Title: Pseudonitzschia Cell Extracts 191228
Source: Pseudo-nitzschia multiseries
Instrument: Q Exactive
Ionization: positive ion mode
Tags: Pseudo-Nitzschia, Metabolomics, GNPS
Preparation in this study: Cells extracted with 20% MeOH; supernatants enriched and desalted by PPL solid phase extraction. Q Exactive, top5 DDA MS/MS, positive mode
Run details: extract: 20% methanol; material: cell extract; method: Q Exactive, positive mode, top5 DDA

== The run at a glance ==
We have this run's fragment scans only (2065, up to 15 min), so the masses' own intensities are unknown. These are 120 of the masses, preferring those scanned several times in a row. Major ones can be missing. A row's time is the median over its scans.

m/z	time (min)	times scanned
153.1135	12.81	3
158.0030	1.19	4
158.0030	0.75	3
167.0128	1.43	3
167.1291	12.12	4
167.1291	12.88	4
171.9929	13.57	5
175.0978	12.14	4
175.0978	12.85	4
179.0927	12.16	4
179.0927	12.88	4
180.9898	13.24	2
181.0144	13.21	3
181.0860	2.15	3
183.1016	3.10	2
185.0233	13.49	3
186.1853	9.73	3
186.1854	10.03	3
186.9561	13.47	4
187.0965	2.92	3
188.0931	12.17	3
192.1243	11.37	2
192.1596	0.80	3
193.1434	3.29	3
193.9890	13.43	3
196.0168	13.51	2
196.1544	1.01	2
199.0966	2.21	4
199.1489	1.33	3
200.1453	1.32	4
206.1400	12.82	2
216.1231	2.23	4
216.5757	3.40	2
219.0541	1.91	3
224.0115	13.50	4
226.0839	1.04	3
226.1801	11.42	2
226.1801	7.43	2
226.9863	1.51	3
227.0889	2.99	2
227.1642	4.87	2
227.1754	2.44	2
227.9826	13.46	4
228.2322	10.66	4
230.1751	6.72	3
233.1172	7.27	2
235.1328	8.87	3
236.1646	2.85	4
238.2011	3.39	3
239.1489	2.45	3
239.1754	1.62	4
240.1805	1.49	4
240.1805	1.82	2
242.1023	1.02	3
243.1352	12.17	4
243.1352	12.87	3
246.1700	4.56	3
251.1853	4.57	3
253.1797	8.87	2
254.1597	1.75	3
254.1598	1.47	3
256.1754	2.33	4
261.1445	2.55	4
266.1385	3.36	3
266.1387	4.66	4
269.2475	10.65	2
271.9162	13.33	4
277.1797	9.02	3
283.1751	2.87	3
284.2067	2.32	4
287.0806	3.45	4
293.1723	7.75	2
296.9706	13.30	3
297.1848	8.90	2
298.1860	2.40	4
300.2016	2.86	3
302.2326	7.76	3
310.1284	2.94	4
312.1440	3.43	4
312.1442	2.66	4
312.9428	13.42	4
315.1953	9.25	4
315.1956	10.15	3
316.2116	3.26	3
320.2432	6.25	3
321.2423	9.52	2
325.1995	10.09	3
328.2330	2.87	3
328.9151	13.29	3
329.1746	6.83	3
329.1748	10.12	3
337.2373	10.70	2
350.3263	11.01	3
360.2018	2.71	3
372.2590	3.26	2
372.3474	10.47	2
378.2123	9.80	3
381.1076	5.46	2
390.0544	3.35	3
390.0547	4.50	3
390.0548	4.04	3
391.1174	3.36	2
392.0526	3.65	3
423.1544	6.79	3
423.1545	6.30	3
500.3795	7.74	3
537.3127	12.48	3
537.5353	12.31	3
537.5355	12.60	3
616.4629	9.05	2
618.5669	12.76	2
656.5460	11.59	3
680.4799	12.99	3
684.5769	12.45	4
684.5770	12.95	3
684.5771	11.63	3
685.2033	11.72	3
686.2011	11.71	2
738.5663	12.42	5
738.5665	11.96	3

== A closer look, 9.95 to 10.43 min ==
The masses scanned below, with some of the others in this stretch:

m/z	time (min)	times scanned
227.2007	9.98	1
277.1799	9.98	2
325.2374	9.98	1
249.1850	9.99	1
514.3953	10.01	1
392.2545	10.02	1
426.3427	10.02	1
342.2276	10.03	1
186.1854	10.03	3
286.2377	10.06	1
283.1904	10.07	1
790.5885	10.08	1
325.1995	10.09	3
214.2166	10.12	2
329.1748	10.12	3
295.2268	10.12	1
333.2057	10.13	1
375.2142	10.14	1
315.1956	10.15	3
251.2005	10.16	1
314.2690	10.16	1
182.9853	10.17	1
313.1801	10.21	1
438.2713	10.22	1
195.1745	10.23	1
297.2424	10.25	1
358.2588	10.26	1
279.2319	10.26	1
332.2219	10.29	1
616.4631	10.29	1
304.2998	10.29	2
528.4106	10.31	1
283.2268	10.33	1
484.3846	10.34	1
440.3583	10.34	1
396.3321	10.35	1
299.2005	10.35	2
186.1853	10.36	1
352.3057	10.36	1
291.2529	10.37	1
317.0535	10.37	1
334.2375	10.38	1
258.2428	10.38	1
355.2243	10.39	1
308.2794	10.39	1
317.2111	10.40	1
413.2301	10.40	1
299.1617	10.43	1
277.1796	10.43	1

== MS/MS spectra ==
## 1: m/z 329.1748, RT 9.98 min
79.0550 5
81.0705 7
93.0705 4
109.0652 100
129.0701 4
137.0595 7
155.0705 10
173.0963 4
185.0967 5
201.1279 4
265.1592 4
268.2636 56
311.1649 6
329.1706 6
C20H25O4+; most likely C20H24O4 as [M+H]+. No structure assigned.
Candidates for C20H24O4 [M+H]+, with the chance of each:
Crocetin, CC(C=CC=C(C)C(=O)O)=CC=CC=C(C)C=CC=C(C)C(=O)O (0.50)
CC(C=O)=CC=CC(=CC=CC=C(C=CC=C(C)C=O)CO)CO (0.06)
none of these (0.44)
Annotated peaks:
79.0550 C6H7+
81.0705 C6H9+
109.0652 C7H9O+
137.0595 C8H9O2+
155.0705 C8H11O3+
173.0963 C12H13O+
185.0967 C13H13O+
311.1649 C20H23O3+

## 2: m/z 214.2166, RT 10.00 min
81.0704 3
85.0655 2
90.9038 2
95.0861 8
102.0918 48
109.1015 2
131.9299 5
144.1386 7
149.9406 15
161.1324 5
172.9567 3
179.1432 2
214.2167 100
C13H28NO+; most likely C13H27NO as [M+H]+. No structure assigned.
Annotated peaks:
81.0704 C6H9+
85.0655 C5H9O+
95.0861 C7H11+
102.0918 C5H12NO+
144.1386 C8H18NO+
214.2167 precursor

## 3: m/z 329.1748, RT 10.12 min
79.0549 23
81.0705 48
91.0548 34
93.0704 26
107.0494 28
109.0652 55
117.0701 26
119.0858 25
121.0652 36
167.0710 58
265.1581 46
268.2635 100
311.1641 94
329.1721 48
Ion formula C20H25O4+; adduct and structure open.
Candidates for C20H24O4 [M+H]+, with the chance of each:
Crocetin, CC(C=CC=C(C)C(=O)O)=CC=CC=C(C)C=CC=C(C)C(=O)O (0.23)
none of these (0.77)
Annotated peaks:
79.0549 C6H7+
81.0705 C6H9+
91.0548 C7H7+
93.0704 C7H9+
107.0494 C7H7O+
109.0652 C7H9O+
117.0701 C9H9+
119.0858 C9H11+
121.0652 C8H9O+
167.0710 C9H11O3+
311.1641 C20H23O3+
329.1721 precursor

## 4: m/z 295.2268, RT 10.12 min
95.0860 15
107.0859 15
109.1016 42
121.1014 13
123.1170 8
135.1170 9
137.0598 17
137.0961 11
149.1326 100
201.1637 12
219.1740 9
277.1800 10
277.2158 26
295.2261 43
Ion formula C18H31O3+; adduct and structure open.
Annotated peaks:
95.0860 C7H11+
107.0859 C8H11+
109.1016 C8H13+
121.1014 C9H13+
123.1170 C9H15+
135.1170 C10H15+
137.0598 C8H9O2+
137.0961 C9H13O+
149.1326 C11H17+
201.1637 C15H21+
219.1740 C15H23O+
295.2261 precursor

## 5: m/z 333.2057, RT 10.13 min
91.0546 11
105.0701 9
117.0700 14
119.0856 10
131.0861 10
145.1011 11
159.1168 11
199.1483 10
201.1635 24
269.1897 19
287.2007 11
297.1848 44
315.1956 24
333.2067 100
Ion formula C20H29O4+; adduct and structure open.
Annotated peaks:
91.0546 C7H7+
105.0701 C8H9+
117.0700 C9H9+
119.0856 C9H11+
131.0861 C10H11+
145.1011 C11H13+
159.1168 C12H15+
199.1483 C15H19+
201.1635 C15H21+
287.2007 C19H27O2+
297.1848 C20H25O2+
315.1956 C20H27O3+
333.2067 precursor

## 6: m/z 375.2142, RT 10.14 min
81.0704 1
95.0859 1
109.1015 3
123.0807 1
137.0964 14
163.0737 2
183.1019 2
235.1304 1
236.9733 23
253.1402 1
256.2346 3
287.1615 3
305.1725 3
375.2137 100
Best ion formula, uncertain: C20H32NaO5+.

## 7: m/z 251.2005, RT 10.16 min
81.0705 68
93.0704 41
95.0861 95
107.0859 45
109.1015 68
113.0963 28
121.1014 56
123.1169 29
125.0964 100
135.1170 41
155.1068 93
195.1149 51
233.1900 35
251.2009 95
Ion formula C16H27O2+; adduct and structure open.
Annotated peaks:
81.0705 C6H9+
93.0704 C7H9+
95.0861 C7H11+
107.0859 C8H11+
109.1015 C8H13+
113.0963 C7H13O+
121.1014 C9H13+
123.1169 C9H15+
125.0964 C8H13O+
135.1170 C10H15+
155.1068 C9H15O2+
233.1900 C16H25O+
251.2009 precursor

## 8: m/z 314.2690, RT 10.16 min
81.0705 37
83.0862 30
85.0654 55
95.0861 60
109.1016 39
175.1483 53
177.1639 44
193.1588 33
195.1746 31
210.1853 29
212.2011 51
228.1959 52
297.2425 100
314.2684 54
Ion formula C18H36NO3+; adduct and structure open.
Annotated peaks:
81.0705 C6H9+
83.0862 C6H11+
85.0654 C5H9O+
95.0861 C7H11+
109.1016 C8H13+
195.1746 C13H23O+
210.1853 C13H24NO+
212.2011 C13H26NO+
228.1959 C13H26NO2+
297.2425 C18H33O3+
314.2684 precursor

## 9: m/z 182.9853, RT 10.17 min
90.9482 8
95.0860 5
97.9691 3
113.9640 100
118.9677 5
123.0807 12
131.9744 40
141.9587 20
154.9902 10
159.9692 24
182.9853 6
Reads as inorganic or metal-containing ion. A better scan would help confirm this.

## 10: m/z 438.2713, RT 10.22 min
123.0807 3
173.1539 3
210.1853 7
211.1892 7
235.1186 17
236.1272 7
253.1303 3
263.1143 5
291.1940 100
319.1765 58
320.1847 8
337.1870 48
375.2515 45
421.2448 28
C21H36N5O5+; most likely C21H32N4O5 as [M+NH4]+. No structure assigned.
Candidates for C21H32N4O5 [M+NH4]+, with the chance of each:
CC(C)(C)C(=O)Nc1cc(NC(=O)C(C)(C)C)c([N+](=O)[O-])cc1NC(=O)C(C)(C)C (in silico) (0.20)
none of these (0.80)
Annotated peaks:
210.1853 C13H24NO+
263.1143 C12H15N4O3+
291.1940 C16H25N3O2+•
319.1765 C16H23N4O3+
337.1870 C16H25N4O4+
421.2448 C21H33N4O5+

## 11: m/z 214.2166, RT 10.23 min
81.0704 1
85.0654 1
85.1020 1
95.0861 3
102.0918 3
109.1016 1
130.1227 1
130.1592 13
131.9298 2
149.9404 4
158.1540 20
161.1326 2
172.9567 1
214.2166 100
C13H28NO+; most likely C13H27NO as [M+H]+. No structure assigned.
Annotated peaks:
81.0704 C6H9+
85.0654 C5H9O+
85.1020 C6H13+
95.0861 C7H11+
102.0918 C5H12NO+
109.1016 C8H13+
130.1227 C7H16NO+
130.1592 C8H20N+
158.1540 C9H20NO+
214.2166 precursor

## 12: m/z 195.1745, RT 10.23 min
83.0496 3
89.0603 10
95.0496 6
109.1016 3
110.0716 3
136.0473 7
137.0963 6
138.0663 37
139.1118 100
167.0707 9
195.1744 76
C13H23O+; most likely C13H22O as [M+H]+. No structure assigned.
Annotated peaks:
95.0496 C6H7O+
137.0963 C9H13O+
139.1118 C9H15O+
195.1744 precursor

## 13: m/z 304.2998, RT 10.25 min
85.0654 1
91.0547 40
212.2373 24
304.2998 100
Ion formula C21H38N+; adduct and structure open. Class: Benzene and substituted derivatives.
Annotated peaks:
91.0547 C7H7+
212.2373 C14H30N+
304.2998 precursor

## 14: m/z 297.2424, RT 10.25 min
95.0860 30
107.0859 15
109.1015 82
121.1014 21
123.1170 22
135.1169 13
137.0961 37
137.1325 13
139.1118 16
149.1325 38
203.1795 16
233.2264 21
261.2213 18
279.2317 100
C18H33O3+; most likely C18H32O3 as [M+H]+. No structure assigned.
Annotated peaks:
95.0860 C7H11+
107.0859 C8H11+
109.1015 C8H13+
121.1014 C9H13+
123.1170 C9H15+
135.1169 C10H15+
137.0961 C9H13O+
137.1325 C10H17+
139.1118 C9H15O+
149.1325 C11H17+
203.1795 C15H23+
233.2264 C17H29+
261.2213 C18H29O+
279.2317 C18H31O2+

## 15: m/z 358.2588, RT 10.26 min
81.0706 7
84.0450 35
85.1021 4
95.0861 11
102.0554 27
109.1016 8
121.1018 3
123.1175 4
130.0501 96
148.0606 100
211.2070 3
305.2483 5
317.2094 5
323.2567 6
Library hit: CCCCCCCCCCCCCC(=O)NC(CCC(=O)O)C(=O)O; C19H35NO5; [M+H]+. Chain isomers are possible.
Annotated peaks:
81.0706 C6H9+
84.0450 C4H6NO+
85.1021 C6H13+
95.0861 C7H11+
102.0554 C4H8NO2+
109.1016 C8H13+
123.1175 C9H15+
130.0501 C5H8NO3+
148.0606 C5H10NO4+
211.2070 C14H27O+

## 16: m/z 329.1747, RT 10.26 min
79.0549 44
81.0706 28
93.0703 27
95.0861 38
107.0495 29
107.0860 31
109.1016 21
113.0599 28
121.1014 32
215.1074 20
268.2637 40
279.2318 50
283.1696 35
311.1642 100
Tentatively Crocetin, CC(C=CC=C(C)C(=O)O)=CC=CC=C(C)C=CC=C(C)C(=O)O (C20H24O4, [M+H]+).
Candidates for C20H24O4 [M+H]+, with the chance of each:
Crocetin, CC(C=CC=C(C)C(=O)O)=CC=CC=C(C)C=CC=C(C)C(=O)O (0.67)
C=C1CCC2C(C)(C=O)C(=O)CCC2(C)C1C=CC1=CCOC1=O (0.06)
none of these (0.27)
Annotated peaks:
79.0549 C6H7+
81.0706 C6H9+
93.0703 C7H9+
95.0861 C7H11+
107.0495 C7H7O+
107.0860 C8H11+
109.1016 C8H13+
113.0599 C6H9O2+
121.1014 C9H13+
215.1074 C14H15O2+
283.1696 C19H23O2+
311.1642 C20H23O3+

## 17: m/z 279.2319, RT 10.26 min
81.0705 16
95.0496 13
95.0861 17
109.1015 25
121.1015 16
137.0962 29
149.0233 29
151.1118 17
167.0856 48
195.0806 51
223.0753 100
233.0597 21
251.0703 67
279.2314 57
Comes out with scan 14, and together they fit one molecule, C18H32O3, as [M+H]+ there and [M+H-H2O]+ here. The ion is then C18H31O2+.

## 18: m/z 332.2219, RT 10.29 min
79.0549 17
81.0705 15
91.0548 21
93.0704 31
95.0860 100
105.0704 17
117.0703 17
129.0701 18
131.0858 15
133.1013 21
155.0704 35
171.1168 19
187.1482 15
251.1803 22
Ion formula C20H30NO3+; adduct and structure open.
Annotated peaks:
79.0549 C6H7+
81.0705 C6H9+
91.0548 C7H7+
93.0704 C7H9+
95.0860 C7H11+
105.0704 C8H9+
117.0703 C9H9+
129.0701 C10H9+
131.0858 C10H11+
133.1013 C10H13+
155.0704 C8H11O3+
171.1168 C13H15+
187.1482 C14H19+
251.1803 C19H23+

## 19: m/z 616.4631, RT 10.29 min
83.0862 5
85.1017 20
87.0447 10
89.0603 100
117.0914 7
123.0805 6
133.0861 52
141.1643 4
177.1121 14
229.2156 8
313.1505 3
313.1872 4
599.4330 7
C30H66NO11+; most likely C30H62O11 as [M+NH4]+. No structure assigned. Class: Organooxygen compounds.
Candidates for C30H62O11 [M+NH4]+, with the chance of each:
CCCCCCCCCCOCCOCCOCCOCCOCCOCCOCCOCCOCCOCCO (0.46)
none of these (0.54)
Annotated peaks:
83.0862 C6H11+
85.1017 C6H13+
87.0447 C4H7O2+
89.0603 C4H9O2+
117.0914 C6H13O2+
123.0805 C8H11O+
133.0861 C6H13O3+
177.1121 C8H17O4+

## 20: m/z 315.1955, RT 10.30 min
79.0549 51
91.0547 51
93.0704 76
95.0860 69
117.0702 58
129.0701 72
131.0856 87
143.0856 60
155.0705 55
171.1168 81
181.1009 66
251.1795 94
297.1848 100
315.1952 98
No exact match. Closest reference: Gitoxigenin, CC12CCC(O)CC1CCC1C2CCC2(C)C(C3=CC(=O)OC3)C(O)CC12O ([M+H-H2O]+ 373.2373), shifted by -58.0419 (-C3H6O). That gives C20H27O3+. The link is tentative.
Annotated peaks:
79.0549 C6H7+
91.0547 C7H7+
93.0704 C7H9+
95.0860 C7H11+
117.0702 C9H9+
129.0701 C10H9+
131.0856 C10H11+
143.0856 C11H11+
171.1168 C13H15+
181.1009 C14H13+
251.1795 C19H23+
297.1848 C20H25O2+
315.1952 precursor

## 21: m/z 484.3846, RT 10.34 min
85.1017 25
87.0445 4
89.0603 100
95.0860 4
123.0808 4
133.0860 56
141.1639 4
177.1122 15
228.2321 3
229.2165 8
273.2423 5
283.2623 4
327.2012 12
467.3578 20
Tentatively CCCCCCCCCCOCCOCCOCCOCCOCCOCCOCCO or a related isomer (C24H50O8, [M+NH4]+).
Annotated peaks:
85.1017 C6H13+
87.0445 C4H7O2+
89.0603 C4H9O2+
133.0860 C6H13O3+
177.1122 C8H17O4+
229.2165 C14H29O2+
467.3578 C24H51O8+

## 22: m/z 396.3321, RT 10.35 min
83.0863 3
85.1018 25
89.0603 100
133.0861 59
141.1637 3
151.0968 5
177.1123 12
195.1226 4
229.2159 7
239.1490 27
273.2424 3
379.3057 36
Tentatively 2-[2-[2-[2-(2-decoxyethoxy)ethoxy]ethoxy]ethoxy]ethanol, CCCCCCCCCCOCCOCCOCCOCCOCCO or a related isomer (C20H42O6, [M+NH4]+). Class: Organooxygen compounds.
Annotated peaks:
85.1018 C6H13+
89.0603 C4H9O2+
133.0861 C6H13O3+
151.0968 C6H15O4+
177.1123 C8H17O4+
239.1490 C10H23O6+
379.3057 C20H43O6+

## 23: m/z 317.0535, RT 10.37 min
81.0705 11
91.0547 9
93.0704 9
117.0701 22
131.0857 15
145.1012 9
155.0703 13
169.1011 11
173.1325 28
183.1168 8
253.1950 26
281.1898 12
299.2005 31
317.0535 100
Small ions: 155.0703 C8H11O3+, 93.0704 C7H9+, 91.0547 C7H7+, 81.0705 C6H9+. Often a marker: 91.0547 (benzyl or tropylium); isomers are possible.

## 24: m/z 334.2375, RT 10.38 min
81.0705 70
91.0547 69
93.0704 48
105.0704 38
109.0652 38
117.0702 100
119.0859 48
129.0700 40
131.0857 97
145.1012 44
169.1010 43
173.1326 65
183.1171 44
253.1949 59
C20H32NO3+; most likely C20H28O3 as [M+NH4]+. No structure assigned.
Annotated peaks:
81.0705 C6H9+
91.0547 C7H7+
93.0704 C7H9+
105.0704 C8H9+
109.0652 C7H9O+
117.0702 C9H9+
119.0859 C9H11+
129.0700 C10H9+
131.0857 C10H11+
145.1012 C11H13+
169.1010 C13H13+
173.1326 C13H17+
183.1171 C14H15+
253.1949 C19H25+

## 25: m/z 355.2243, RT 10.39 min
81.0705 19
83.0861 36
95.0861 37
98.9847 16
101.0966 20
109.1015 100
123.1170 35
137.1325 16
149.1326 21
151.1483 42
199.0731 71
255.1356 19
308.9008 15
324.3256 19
C16H36O6P+; most likely C16H35O6P as [M+H]+. No structure assigned.
Candidates for C16H35O6P [M+H]+, with the chance of each:
CCCCOCCOP(=O)(OCCCC)OCCOCCCC (in silico) (0.21)
none of these (0.79)
Annotated peaks:
81.0705 C6H9+
83.0861 C6H11+
95.0861 C7H11+
98.9847 H4O4P+
101.0966 C6H13O+
109.1015 C8H13+
123.1170 C9H15+
137.1325 C10H17+
149.1326 C11H17+
151.1483 C11H19+
199.0731 C6H16O5P+
255.1356 C10H24O5P+

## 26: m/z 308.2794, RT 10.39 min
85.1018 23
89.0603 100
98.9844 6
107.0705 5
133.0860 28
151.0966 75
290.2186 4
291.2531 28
Tentatively 2-[2-(2-decoxyethoxy)ethoxy]ethanol, CCCCCCCCCCOCCOCCOCCO or a related isomer (C16H34O4, [M+NH4]+).
Annotated peaks:
85.1018 C6H13+
107.0705 C4H11O3+
151.0966 C6H15O4+
291.2531 C16H35O4+

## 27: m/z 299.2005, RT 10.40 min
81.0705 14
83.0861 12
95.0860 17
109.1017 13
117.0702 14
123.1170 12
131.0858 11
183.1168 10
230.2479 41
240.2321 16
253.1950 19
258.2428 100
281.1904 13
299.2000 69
Elutes with scan 24, and together they fit one molecule, C20H28O3, as [M+NH4]+ there and [M+H-H2O]+ here. That would make the ion C20H27O2+.

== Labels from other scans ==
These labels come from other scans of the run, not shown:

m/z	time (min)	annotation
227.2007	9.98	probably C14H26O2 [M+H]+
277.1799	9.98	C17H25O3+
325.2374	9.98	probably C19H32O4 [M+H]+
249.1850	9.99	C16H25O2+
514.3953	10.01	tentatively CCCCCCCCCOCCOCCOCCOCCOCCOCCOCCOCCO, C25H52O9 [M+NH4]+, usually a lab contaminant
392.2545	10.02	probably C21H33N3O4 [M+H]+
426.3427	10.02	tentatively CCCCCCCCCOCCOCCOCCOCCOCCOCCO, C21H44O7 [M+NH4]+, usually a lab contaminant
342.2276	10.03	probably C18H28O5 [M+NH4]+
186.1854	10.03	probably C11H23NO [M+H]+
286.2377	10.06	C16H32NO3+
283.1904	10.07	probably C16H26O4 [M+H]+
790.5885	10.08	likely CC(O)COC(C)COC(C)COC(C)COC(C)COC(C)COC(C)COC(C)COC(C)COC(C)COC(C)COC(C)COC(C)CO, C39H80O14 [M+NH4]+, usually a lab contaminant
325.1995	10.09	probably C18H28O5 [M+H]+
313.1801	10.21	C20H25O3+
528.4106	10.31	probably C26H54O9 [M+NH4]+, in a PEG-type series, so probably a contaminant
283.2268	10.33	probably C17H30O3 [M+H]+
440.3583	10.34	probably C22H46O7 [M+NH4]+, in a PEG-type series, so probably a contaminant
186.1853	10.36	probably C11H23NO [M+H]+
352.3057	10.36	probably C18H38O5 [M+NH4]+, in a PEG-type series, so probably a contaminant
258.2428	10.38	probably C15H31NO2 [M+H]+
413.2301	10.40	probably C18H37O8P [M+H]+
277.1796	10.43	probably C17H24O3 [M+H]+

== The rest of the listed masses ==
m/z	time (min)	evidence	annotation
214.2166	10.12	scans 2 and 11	probably C13H27NO [M+H]+
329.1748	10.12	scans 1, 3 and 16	tentatively Crocetin, C20H24O4 [M+H]+
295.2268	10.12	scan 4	C18H31O3+
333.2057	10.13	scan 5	C20H29O4+
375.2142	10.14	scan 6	tentatively C20H32NaO5+
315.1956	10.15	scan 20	C20H27O3+
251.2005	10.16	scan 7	C16H27O2+
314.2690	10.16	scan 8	C18H36NO3+
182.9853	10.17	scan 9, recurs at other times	probably an inorganic or metal-containing ion (perhaps background, or a peak's tail)
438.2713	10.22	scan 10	probably C21H32N4O5 [M+NH4]+
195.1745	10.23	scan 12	probably C13H22O [M+H]+
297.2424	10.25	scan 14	probably C18H32O3 [M+H]+
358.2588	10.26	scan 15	putatively CCCCCCCCCCCCCC(=O)NC(CCC(=O)O)C(=O)O or an isomer, C19H35NO5 [M+H]+
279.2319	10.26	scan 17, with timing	probably [M+H-H2O]+ of the molecule that gives 297.2424 (C18H32O3)
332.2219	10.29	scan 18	C20H30NO3+
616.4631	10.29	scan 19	probably C30H62O11 [M+NH4]+
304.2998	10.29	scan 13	C21H38N+
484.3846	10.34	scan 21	tentatively CCCCCCCCCCOCCOCCOCCOCCOCCOCCOCCO or an isomer, C24H50O8 [M+NH4]+, usually a lab contaminant
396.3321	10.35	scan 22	tentatively 2-[2-[2-[2-(2-decoxyethoxy)ethoxy]ethoxy]ethoxy]ethanol or an isomer, C20H42O6 [M+NH4]+, usually a lab contaminant
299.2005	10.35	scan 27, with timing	probably [M+H-H2O]+ of the molecule that gives 334.2375 (C20H28O3)
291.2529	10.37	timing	probably [M+H]+ of the molecule that gives 308.2794 (tentatively 2-[2-(2-decoxyethoxy)ethoxy]ethanol or an isomer), usually a lab contaminant
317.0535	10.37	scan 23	no label
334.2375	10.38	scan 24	probably C20H28O3 [M+NH4]+
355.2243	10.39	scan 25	probably C16H35O6P [M+H]+
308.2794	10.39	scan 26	tentatively 2-[2-(2-decoxyethoxy)ethoxy]ethanol or an isomer, C16H34O4 [M+NH4]+, usually a lab contaminant
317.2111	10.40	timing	probably [M+H]+ of the molecule that gives 334.2375 (C20H28O3)
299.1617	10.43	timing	probably [M+Na]+ of the molecule that gives 277.1796 (C17H24O3)

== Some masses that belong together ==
- At 10.25 min, 2 masses probably come from one molecule, C18H32O3: 297.2424 [M+H]+ and 279.2319 [M+H-H2O]+.
- At 10.38 min, 3 masses probably come from one molecule, C20H28O3: 334.2375 [M+NH4]+, 317.2111 [M+H]+ and 299.2005 [M+H-H2O]+.
- At 10.39 min, 2 masses probably come from one molecule, tentatively 2-[2-(2-decoxyethoxy)ethoxy]ethanol or an isomer (C16H34O4), usually a lab contaminant: 308.2794 [M+NH4]+ and 291.2529 [M+H]+.
- At 10.43 min, 2 masses probably come from one molecule, C17H24O3: 277.1796 [M+H]+ and 299.1617 [M+Na]+.